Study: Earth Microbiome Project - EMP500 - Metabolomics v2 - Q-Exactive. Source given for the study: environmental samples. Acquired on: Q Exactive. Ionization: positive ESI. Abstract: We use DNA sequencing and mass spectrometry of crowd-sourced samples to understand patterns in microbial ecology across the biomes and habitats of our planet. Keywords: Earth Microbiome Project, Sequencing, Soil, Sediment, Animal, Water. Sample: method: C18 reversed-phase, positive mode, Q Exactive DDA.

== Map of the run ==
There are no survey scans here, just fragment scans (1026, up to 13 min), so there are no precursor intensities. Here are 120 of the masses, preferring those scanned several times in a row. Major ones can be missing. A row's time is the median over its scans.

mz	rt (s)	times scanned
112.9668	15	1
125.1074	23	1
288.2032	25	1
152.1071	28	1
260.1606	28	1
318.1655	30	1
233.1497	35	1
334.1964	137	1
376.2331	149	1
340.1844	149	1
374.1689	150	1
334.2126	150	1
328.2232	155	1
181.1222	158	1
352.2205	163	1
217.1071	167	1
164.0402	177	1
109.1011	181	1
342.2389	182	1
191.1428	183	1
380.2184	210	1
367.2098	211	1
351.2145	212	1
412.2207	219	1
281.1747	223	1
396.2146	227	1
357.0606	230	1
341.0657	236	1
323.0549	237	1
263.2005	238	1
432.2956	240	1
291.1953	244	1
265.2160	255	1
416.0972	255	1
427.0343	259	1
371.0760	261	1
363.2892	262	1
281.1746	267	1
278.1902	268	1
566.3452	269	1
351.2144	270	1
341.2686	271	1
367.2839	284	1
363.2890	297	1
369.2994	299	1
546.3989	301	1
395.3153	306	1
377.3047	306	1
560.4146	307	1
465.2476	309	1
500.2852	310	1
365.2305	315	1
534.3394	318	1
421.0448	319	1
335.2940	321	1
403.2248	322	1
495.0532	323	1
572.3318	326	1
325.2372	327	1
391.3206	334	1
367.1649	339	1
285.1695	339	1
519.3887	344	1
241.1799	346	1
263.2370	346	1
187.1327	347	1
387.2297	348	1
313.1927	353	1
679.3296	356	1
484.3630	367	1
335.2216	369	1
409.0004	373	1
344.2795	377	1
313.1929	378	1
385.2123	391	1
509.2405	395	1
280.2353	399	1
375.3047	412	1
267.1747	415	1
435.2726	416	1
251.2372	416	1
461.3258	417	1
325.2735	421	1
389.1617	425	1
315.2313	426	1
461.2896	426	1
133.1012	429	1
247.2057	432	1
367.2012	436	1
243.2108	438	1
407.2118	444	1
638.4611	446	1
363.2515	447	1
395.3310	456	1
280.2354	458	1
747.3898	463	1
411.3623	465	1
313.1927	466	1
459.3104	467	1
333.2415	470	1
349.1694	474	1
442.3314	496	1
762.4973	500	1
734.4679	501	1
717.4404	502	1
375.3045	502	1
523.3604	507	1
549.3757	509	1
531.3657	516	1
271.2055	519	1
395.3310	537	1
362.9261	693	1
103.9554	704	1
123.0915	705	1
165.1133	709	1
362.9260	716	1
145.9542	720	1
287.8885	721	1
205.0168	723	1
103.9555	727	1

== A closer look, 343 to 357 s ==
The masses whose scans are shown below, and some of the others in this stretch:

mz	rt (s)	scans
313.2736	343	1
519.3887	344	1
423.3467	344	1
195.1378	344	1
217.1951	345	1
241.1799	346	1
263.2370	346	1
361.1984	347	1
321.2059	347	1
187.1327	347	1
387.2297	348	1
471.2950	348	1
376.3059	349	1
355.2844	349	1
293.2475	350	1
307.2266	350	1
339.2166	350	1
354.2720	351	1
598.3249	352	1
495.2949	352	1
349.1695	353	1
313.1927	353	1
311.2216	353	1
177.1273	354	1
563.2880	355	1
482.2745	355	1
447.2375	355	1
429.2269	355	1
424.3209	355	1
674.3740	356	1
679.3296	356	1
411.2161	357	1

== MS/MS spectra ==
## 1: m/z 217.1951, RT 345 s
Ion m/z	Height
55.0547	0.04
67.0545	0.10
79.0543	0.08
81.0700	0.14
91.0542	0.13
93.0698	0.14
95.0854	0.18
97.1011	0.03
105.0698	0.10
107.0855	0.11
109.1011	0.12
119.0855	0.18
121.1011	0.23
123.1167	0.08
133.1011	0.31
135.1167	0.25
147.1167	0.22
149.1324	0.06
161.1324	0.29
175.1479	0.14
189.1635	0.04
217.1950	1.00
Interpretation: Composition C16H25+; not identified further.
Fragment ions:
  55.0547 C4H7+
  67.0545 C5H7+
  79.0543 C6H7+
  81.0700 C6H9+
  91.0542 C7H7+
  93.0698 C7H9+
  95.0854 C7H11+
  97.1011 C7H13+
  105.0698 C8H9+
  107.0855 C8H11+
  109.1011 C8H13+
  119.0855 C9H11+
  123.1167 C9H15+
  149.1324 C11H17+
  161.1324 C12H17+
  175.1479 C13H19+
  189.1635 C14H21+
  217.1950 C16H25+ precursor

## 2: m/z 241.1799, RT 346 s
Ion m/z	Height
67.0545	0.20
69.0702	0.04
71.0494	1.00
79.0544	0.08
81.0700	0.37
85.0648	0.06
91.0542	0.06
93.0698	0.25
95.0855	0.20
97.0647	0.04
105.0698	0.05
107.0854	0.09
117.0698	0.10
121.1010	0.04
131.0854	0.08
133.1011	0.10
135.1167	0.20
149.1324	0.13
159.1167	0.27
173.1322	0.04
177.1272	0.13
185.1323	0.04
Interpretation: Ion C14H25O3+, likely [M+H]+ of C14H24O3; structure open.
Possible structures for C14H24O3 [M+H]+ (probability):
  methyl 12-methoxydodeca-9,11-dienoate, COC=CC=CCCCCCCCC(=O)OC 0.21
  something else 0.79
Fragment ions:
  67.0545 C5H7+
  71.0494 C4H7O+
  79.0544 C6H7+
  81.0700 C6H9+
  85.0648 C5H9O+
  91.0542 C7H7+
  93.0698 C7H9+
  95.0855 C7H11+
  97.0647 C6H9O+
  105.0698 C8H9+
  107.0854 C8H11+
  117.0698 C9H9+
  131.0854 C10H11+
  149.1324 C11H17+
  159.1167 C12H15+
  173.1322 C13H17+
  177.1272 C12H17O+

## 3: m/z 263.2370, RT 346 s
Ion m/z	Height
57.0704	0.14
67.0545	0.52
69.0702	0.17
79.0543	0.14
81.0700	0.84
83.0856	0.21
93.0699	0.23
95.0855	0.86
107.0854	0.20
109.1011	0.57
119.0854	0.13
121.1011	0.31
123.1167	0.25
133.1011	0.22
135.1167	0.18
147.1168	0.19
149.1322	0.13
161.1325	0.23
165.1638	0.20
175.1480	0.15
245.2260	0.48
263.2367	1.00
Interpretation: Composition C18H31O+; not identified further.
Fragment ions:
  57.0704 C4H9+
  67.0545 C5H7+
  69.0702 C5H9+
  79.0543 C6H7+
  81.0700 C6H9+
  83.0856 C6H11+
  93.0699 C7H9+
  95.0855 C7H11+
  107.0854 C8H11+
  109.1011 C8H13+
  119.0854 C9H11+
  123.1167 C9H15+
  149.1322 C11H17+
  161.1325 C12H17+
  165.1638 C12H21+
  175.1480 C13H19+
  245.2260 C18H29+
  263.2367 C18H31O+ precursor

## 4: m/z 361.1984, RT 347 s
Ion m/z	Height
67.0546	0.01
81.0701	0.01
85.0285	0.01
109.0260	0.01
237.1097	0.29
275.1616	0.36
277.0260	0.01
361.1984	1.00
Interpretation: Ion C19H30NaO5+, likely [M+Na]+ of C19H30O5; structure open.
Fragment ions:
  237.1097 C11H18NaO4+
  275.1616 C15H24NaO3+
  361.1984 C19H30NaO5+ precursor

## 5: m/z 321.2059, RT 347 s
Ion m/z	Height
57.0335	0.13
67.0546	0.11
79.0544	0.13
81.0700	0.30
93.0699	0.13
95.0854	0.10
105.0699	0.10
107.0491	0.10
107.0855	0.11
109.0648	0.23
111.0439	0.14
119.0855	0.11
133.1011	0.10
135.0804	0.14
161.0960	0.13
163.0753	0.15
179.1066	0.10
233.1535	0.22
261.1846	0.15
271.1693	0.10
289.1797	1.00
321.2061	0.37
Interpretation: Composition C19H29O4+; not identified further.
Possible structures for C19H28O4 [M+H]+ (probability):
  CCC(=O)C=CC1=C(CCCCCCCC(=O)OC)C(=O)CC1 0.11
  CCC1=C(C=CC(=O)CCCCCCCC(=O)OC)CCC1=O 0.08
  something else 0.81
Fragment ions:
  57.0335 C3H5O+
  67.0546 C5H7+
  79.0544 C6H7+
  81.0700 C6H9+
  93.0699 C7H9+
  95.0854 C7H11+
  105.0699 C8H9+
  107.0491 C7H7O+
  107.0855 C8H11+
  109.0648 C7H9O+
  111.0439 C6H7O2+
  119.0855 C9H11+
  135.0804 C9H11O+
  161.0960 C11H13O+
  163.0753 C10H11O2+
  179.1066 C11H15O2+
  233.1535 C15H21O2+
  261.1846 C17H25O2+
  271.1693 C18H23O2+
  289.1797 C18H25O3+
  321.2061 C19H29O4+ precursor

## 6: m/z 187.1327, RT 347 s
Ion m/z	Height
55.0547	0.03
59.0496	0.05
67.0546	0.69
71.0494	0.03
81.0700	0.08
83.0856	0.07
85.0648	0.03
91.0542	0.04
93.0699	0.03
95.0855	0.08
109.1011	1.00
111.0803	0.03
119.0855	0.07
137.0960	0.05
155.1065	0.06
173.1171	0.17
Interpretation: Composition C10H19O3+; not identified further.
Fragment ions:
  59.0496 C3H7O+
  67.0546 C5H7+
  81.0700 C6H9+
  83.0856 C6H11+
  95.0855 C7H11+
  109.1011 C8H13+
  119.0855 C9H11+
  137.0960 C9H13O+
  155.1065 C9H15O2+
  173.1171 C9H17O3+

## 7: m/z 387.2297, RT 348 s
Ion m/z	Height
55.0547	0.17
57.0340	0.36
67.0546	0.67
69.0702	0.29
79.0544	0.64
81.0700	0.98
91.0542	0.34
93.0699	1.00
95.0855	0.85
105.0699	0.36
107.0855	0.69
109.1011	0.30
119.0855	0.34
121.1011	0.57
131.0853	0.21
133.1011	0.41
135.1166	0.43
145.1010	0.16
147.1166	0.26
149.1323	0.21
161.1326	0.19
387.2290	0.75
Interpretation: By mass alone: 161.1326 C12H17+, 149.1323 C11H17+, 145.1010 C11H13+, 131.0853 C10H11+, 119.0855 C9H11+, 109.1011 C8H13+, 107.0855 C8H11+, 105.0699 C8H9+, 95.0855 C7H11+, 93.0699 C7H9+, 91.0542 C7H7+, 81.0700 C6H9+, 79.0544 C6H7+, 69.0702 C5H9+, 67.0546 C5H7+, 57.0340 C3H5O+, 55.0547 C4H7+. Ranked ion formulas (unconfirmed): C20H36O5P+ 0.17.

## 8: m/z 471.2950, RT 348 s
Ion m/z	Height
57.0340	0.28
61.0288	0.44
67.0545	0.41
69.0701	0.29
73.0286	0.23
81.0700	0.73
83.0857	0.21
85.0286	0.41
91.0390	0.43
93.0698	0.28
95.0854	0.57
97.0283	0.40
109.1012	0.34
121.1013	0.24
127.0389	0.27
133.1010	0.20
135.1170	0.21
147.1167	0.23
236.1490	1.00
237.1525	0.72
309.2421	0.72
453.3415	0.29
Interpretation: The ion at 236.1490 would be the monomer if this is a proton-bound dimer. Losses from the precursor: C6H10O5 to 309.2421. By mass alone: 127.0389 C6H7O3+, 109.1012 C8H13+, 97.0283 C5H5O2+, 95.0854 C7H11+, 93.0698 C7H9+, 91.0390 C3H7O3+, 85.0286 C4H5O2+, 83.0857 C6H11+, 81.0700 C6H9+, 73.0286 C3H5O2+, 69.0701 C5H9+, 67.0545 C5H7+, 61.0288 C2H5O2+, 57.0340 C3H5O+.

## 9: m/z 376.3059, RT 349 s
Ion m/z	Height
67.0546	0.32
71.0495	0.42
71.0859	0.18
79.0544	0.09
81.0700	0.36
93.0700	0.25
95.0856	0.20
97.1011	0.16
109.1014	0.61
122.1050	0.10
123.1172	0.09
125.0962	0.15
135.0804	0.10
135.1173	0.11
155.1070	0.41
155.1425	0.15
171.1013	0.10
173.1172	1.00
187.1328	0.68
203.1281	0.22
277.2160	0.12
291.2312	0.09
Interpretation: Ion C20H42NO5+, likely [M+NH4]+ of C20H38O5; structure open.
Fragment ions:
  67.0546 C5H7+
  71.0495 C4H7O+
  71.0859 C5H11+
  79.0544 C6H7+
  81.0700 C6H9+
  93.0700 C7H9+
  95.0856 C7H11+
  97.1011 C7H13+
  109.1014 C8H13+
  123.1172 C9H15+
  125.0962 C8H13O+
  135.0804 C9H11O+
  155.1070 C9H15O2+
  155.1425 C10H19O+
  171.1013 C9H15O3+
  173.1172 C9H17O3+
  187.1328 C10H19O3+
  203.1281 C10H19O4+
  277.2160 C18H29O2+
  291.2312 C19H31O2+

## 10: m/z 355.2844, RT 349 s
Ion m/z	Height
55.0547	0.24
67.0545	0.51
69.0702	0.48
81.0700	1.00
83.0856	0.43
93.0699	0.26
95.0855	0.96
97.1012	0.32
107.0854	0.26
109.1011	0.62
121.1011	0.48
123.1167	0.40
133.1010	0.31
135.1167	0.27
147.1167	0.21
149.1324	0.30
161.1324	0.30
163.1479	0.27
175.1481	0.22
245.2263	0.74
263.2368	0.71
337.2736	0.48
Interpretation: Ion C21H39O4+, likely [M+H]+ of C21H38O4; structure open.
Fragment ions:
  55.0547 C4H7+
  67.0545 C5H7+
  69.0702 C5H9+
  81.0700 C6H9+
  83.0856 C6H11+
  93.0699 C7H9+
  95.0855 C7H11+
  97.1012 C7H13+
  107.0854 C8H11+
  109.1011 C8H13+
  123.1167 C9H15+
  149.1324 C11H17+
  161.1324 C12H17+
  163.1479 C12H19+
  175.1481 C13H19+
  245.2263 C18H29+
  263.2368 C18H31O+
  337.2736 C21H37O3+

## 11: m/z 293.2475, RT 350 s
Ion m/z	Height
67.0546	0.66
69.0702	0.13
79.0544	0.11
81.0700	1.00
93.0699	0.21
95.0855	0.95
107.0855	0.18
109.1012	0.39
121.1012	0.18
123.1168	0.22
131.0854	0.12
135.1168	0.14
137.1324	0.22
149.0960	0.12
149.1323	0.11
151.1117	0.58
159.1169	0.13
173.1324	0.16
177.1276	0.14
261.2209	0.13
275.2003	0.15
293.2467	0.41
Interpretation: Tentatively the lipid FA 18:3 methyl ester (C19H32O2, [M+H]+).
Fragment ions:
  67.0546 C5H7+
  69.0702 C5H9+
  79.0544 C6H7+
  81.0700 C6H9+
  93.0699 C7H9+
  95.0855 C7H11+
  107.0855 C8H11+
  109.1012 C8H13+
  123.1168 C9H15+
  131.0854 C10H11+
  137.1324 C10H17+
  149.0960 C10H13O+
  149.1323 C11H17+
  151.1117 C10H15O+
  159.1169 C12H15+
  177.1276 C12H17O+
  261.2209 C18H29O+
  293.2467 C19H33O2+ precursor

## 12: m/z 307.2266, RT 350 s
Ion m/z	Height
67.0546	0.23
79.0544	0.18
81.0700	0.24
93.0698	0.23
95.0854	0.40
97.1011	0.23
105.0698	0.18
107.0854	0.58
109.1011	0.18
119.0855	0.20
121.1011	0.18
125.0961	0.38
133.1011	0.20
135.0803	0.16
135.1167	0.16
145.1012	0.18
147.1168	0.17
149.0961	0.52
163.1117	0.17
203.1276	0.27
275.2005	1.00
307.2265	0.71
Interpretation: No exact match. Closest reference: FA 18:2;O3 ([M+H-2H2O]+ 293.2111), shifted by +14.0157 (+CH2). That gives C19H31O3+. Suggests one more CH2 (methylated form or homolog). The link is tentative.
Fragment ions:
  67.0546 C5H7+
  79.0544 C6H7+
  81.0700 C6H9+
  93.0698 C7H9+
  95.0854 C7H11+
  97.1011 C7H13+
  105.0698 C8H9+
  107.0854 C8H11+
  109.1011 C8H13+
  119.0855 C9H11+
  125.0961 C8H13O+
  135.0803 C9H11O+
  145.1012 C11H13+
  149.0961 C10H13O+
  163.1117 C11H15O+
  275.2005 C18H27O2+
  307.2265 C19H31O3+ precursor

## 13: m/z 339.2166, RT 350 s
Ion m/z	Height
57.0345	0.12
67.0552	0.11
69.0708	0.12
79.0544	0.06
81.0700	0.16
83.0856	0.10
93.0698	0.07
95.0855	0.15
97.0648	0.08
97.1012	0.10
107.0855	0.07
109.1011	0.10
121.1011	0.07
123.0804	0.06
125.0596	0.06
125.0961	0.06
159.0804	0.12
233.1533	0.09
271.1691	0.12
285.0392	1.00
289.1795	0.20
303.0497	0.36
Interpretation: Appears at about the same time as scan 4, and together they fit one molecule, C19H30O5, as [M+Na]+ there and [M+H]+ here. So this ion is probably C19H31O5+.

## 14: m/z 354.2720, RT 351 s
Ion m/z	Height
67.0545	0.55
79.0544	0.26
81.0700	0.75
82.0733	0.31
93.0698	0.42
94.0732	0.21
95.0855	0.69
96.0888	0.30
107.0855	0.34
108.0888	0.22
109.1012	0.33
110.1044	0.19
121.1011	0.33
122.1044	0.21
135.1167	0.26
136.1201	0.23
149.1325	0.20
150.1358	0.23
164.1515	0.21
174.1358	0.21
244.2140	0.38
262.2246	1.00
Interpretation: By mass alone: 149.1325 C11H17+, 109.1012 C8H13+, 107.0855 C8H11+, 95.0855 C7H11+, 93.0698 C7H9+, 81.0700 C6H9+, 79.0544 C6H7+, 67.0545 C5H7+.

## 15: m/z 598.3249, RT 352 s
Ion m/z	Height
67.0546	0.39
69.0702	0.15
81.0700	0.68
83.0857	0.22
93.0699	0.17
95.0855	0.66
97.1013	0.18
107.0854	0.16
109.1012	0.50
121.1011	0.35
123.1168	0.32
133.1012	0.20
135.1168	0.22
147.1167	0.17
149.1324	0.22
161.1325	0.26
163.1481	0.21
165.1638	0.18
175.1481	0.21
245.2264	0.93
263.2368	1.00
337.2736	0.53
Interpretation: Tentatively the lipid SQMG 18:2 (C27H48O11S, [M+NH4]+).
Fragment ions:
  67.0546 C5H7+
  69.0702 C5H9+
  81.0700 C6H9+
  83.0857 C6H11+
  93.0699 C7H9+
  95.0855 C7H11+
  97.1013 C7H13+
  107.0854 C8H11+
  109.1012 C8H13+
  123.1168 C9H15+
  149.1324 C11H17+
  161.1325 C12H17+
  163.1481 C12H19+
  165.1638 C12H21+
  175.1481 C13H19+
  245.2264 C18H29+
  263.2368 C18H31O+
  337.2736 C21H37O3+

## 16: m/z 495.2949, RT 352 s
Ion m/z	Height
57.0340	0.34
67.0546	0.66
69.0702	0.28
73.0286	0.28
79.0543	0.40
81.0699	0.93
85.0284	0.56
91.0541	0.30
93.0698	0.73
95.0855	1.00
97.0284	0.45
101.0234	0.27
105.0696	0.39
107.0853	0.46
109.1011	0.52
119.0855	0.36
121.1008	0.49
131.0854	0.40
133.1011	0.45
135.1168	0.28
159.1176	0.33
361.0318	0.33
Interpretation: Tentative composition C27H43O8+.
Fragment ions:
  57.0340 C3H5O+
  67.0546 C5H7+
  69.0702 C5H9+
  73.0286 C3H5O2+
  79.0543 C6H7+
  81.0699 C6H9+
  85.0284 C4H5O2+
  91.0541 C7H7+
  93.0698 C7H9+
  95.0855 C7H11+
  97.0284 C5H5O2+
  101.0234 C4H5O3+
  105.0696 C8H9+
  107.0853 C8H11+
  109.1011 C8H13+
  119.0855 C9H11+
  131.0854 C10H11+
  159.1176 C12H15+

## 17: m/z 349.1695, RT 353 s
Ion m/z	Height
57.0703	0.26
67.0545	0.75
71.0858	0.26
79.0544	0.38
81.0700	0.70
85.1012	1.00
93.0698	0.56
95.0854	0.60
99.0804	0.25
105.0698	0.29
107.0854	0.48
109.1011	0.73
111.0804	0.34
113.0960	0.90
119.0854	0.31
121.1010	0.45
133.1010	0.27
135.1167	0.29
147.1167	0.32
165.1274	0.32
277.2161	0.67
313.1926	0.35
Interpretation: Losses from the precursor: HCl to 313.1926. By mass alone: 165.1274 C11H17O+, 119.0854 C9H11+, 113.0960 C7H13O+, 111.0804 C7H11O+, 109.1011 C8H13+, 107.0854 C8H11+, 105.0698 C8H9+, 99.0804 C6H11O+, 95.0854 C7H11+, 93.0698 C7H9+, 85.1012 C6H13+, 81.0700 C6H9+, 79.0544 C6H7+, 71.0858 C5H11+, 67.0545 C5H7+, 57.0703 C4H9+. Ranked ion formulas (unconfirmed): C17H25N4O2S+ 0.16.

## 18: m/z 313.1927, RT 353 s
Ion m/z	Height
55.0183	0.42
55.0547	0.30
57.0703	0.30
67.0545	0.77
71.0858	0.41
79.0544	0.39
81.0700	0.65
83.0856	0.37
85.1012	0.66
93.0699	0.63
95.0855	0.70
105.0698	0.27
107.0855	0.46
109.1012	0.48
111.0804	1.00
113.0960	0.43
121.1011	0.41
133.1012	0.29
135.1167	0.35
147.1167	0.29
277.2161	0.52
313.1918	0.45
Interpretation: Losses from the precursor: HCl to 277.2161. By mass alone: 113.0960 C7H13O+, 111.0804 C7H11O+, 109.1012 C8H13+, 107.0855 C8H11+, 105.0698 C8H9+, 95.0855 C7H11+, 93.0699 C7H9+, 85.1012 C6H13+, 83.0856 C6H11+, 81.0700 C6H9+, 79.0544 C6H7+, 71.0858 C5H11+, 67.0545 C5H7+, 57.0703 C4H9+, 55.0547 C4H7+, 55.0183 C3H3O+. Ranked ion formulas (unconfirmed): C17H30O3P+ 0.13.

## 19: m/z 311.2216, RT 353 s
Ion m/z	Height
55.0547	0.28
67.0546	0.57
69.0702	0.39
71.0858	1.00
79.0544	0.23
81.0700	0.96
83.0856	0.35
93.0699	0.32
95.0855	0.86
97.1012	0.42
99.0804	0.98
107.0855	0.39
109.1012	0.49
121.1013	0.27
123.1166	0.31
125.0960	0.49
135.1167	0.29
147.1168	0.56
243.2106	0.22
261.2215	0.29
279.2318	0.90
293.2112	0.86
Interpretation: Composition C18H31O4+; not identified further.
Fragment ions:
  55.0547 C4H7+
  67.0546 C5H7+
  69.0702 C5H9+
  71.0858 C5H11+
  79.0544 C6H7+
  81.0700 C6H9+
  83.0856 C6H11+
  93.0699 C7H9+
  95.0855 C7H11+
  97.1012 C7H13+
  99.0804 C6H11O+
  107.0855 C8H11+
  109.1012 C8H13+
  123.1166 C9H15+
  125.0960 C8H13O+
  293.2112 C18H29O3+

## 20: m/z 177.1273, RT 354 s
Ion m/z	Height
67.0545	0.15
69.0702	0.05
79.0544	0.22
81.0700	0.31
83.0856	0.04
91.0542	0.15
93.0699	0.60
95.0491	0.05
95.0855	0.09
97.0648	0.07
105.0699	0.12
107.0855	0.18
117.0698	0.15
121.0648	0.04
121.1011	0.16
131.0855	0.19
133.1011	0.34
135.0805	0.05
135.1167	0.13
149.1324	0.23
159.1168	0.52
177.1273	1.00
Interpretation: Composition C12H17O+; not identified further.
Fragment ions:
  67.0545 C5H7+
  69.0702 C5H9+
  79.0544 C6H7+
  81.0700 C6H9+
  83.0856 C6H11+
  91.0542 C7H7+
  93.0699 C7H9+
  95.0491 C6H7O+
  95.0855 C7H11+
  97.0648 C6H9O+
  105.0699 C8H9+
  107.0855 C8H11+
  117.0698 C9H9+
  121.0648 C8H9O+
  131.0855 C10H11+
  135.0805 C9H11O+
  149.1324 C11H17+
  159.1168 C12H15+
  177.1273 C12H17O+ precursor

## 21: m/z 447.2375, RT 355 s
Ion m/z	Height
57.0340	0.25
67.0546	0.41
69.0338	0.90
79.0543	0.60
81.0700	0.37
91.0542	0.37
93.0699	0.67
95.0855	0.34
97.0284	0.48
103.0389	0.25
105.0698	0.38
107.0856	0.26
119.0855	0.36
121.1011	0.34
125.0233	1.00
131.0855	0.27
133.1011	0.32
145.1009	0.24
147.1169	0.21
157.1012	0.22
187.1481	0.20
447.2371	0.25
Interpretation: Composition C25H35O7+; not identified further.
Fragment ions:
  57.0340 C3H5O+
  67.0546 C5H7+
  69.0338 C4H5O+
  79.0543 C6H7+
  81.0700 C6H9+
  91.0542 C7H7+
  93.0699 C7H9+
  95.0855 C7H11+
  97.0284 C5H5O2+
  103.0389 C4H7O3+
  105.0698 C8H9+
  107.0856 C8H11+
  119.0855 C9H11+
  125.0233 C6H5O3+
  131.0855 C10H11+
  145.1009 C11H13+
  157.1012 C12H13+
  187.1481 C14H19+
  447.2371 C25H35O7+ precursor

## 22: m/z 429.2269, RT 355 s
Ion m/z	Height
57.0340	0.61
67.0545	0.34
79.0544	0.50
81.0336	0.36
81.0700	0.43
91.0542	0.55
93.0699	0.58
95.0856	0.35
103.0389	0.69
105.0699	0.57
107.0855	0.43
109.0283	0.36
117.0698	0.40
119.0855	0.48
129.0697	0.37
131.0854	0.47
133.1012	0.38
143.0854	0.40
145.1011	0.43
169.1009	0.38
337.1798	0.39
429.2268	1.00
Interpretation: Composition C25H33O6+; not identified further.
Fragment ions:
  57.0340 C3H5O+
  67.0545 C5H7+
  79.0544 C6H7+
  81.0336 C5H5O+
  81.0700 C6H9+
  91.0542 C7H7+
  93.0699 C7H9+
  95.0856 C7H11+
  103.0389 C4H7O3+
  105.0699 C8H9+
  107.0855 C8H11+
  109.0283 C6H5O2+
  117.0698 C9H9+
  119.0855 C9H11+
  129.0697 C10H9+
  131.0854 C10H11+
  143.0854 C11H11+
  145.1011 C11H13+
  169.1009 C13H13+
  337.1798 C22H25O3+
  429.2268 C25H33O6+ precursor

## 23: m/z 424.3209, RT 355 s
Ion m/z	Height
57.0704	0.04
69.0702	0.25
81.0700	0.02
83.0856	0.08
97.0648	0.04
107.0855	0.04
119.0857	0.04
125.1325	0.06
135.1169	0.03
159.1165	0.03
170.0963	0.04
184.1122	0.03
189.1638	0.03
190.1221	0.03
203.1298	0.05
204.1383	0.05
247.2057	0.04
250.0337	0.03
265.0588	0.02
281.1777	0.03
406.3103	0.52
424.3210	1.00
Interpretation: Composition C28H42NO2+; not identified further.
Fragment ions:
  57.0704 C4H9+
  69.0702 C5H9+
  81.0700 C6H9+
  83.0856 C6H11+
  97.0648 C6H9O+
  107.0855 C8H11+
  119.0857 C9H11+
  125.1325 C9H17+
  159.1165 C12H15+
  170.0963 C12H12N+
  184.1122 C13H14N+
  189.1638 C14H21+
  190.1221 C12H16NO+
  204.1383 C13H18NO+
  247.2057 C17H27O+
  406.3103 C28H40NO+
  424.3210 C28H42NO2+ precursor

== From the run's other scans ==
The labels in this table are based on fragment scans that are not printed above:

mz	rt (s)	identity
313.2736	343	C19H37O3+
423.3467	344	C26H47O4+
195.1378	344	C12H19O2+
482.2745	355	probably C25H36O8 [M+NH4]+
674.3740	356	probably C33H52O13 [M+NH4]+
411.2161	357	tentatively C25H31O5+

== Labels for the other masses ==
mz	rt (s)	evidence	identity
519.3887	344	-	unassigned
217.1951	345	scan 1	C16H25+
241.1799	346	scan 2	probably C14H24O3 [M+H]+
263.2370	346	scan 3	C18H31O+
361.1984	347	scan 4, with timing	probably [M+Na]+ of the molecule that gives 339.2166 (C19H30O5)
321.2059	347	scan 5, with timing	probably [M+H-H2O]+ of the molecule that gives 339.2166 (C19H30O5)
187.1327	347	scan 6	C10H19O3+
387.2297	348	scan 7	unassigned
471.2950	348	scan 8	unassigned
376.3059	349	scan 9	probably C20H38O5 [M+NH4]+
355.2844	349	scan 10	probably C21H38O4 [M+H]+
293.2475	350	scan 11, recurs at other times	tentatively FA 18:3 methyl ester, C19H32O2 [M+H]+ (perhaps background, or a peak's tail)
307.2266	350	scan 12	C19H31O3+
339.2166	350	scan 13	probably C19H30O5 [M+H]+
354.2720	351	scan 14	unassigned
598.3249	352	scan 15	tentatively SQMG 18:2, C27H48O11S [M+NH4]+
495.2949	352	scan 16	tentatively C27H43O8+
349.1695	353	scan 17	unassigned
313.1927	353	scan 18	unassigned
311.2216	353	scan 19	C18H31O4+
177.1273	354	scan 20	C12H17O+
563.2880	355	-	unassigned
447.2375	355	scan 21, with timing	probably [M+H-H2O]+ of the molecule that gives 482.2745 (C25H36O8)
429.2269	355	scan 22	C25H33O6+
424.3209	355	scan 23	C28H42NO2+
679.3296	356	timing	probably [M+Na]+ of the molecule that gives 674.3740 (C33H52O13)

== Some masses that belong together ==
- At 350 s, 3 masses probably come from one molecule, C19H30O5: 339.2166 [M+H]+, 361.1984 [M+Na]+ and 321.2059 [M+H-H2O]+.
- At 355 s, 2 masses probably come from one molecule, C25H36O8: 482.2745 [M+NH4]+ and 447.2375 [M+H-H2O]+.
- At 356 s, 2 masses probably come from one molecule, C33H52O13: 674.3740 [M+NH4]+ and 679.3296 [M+Na]+.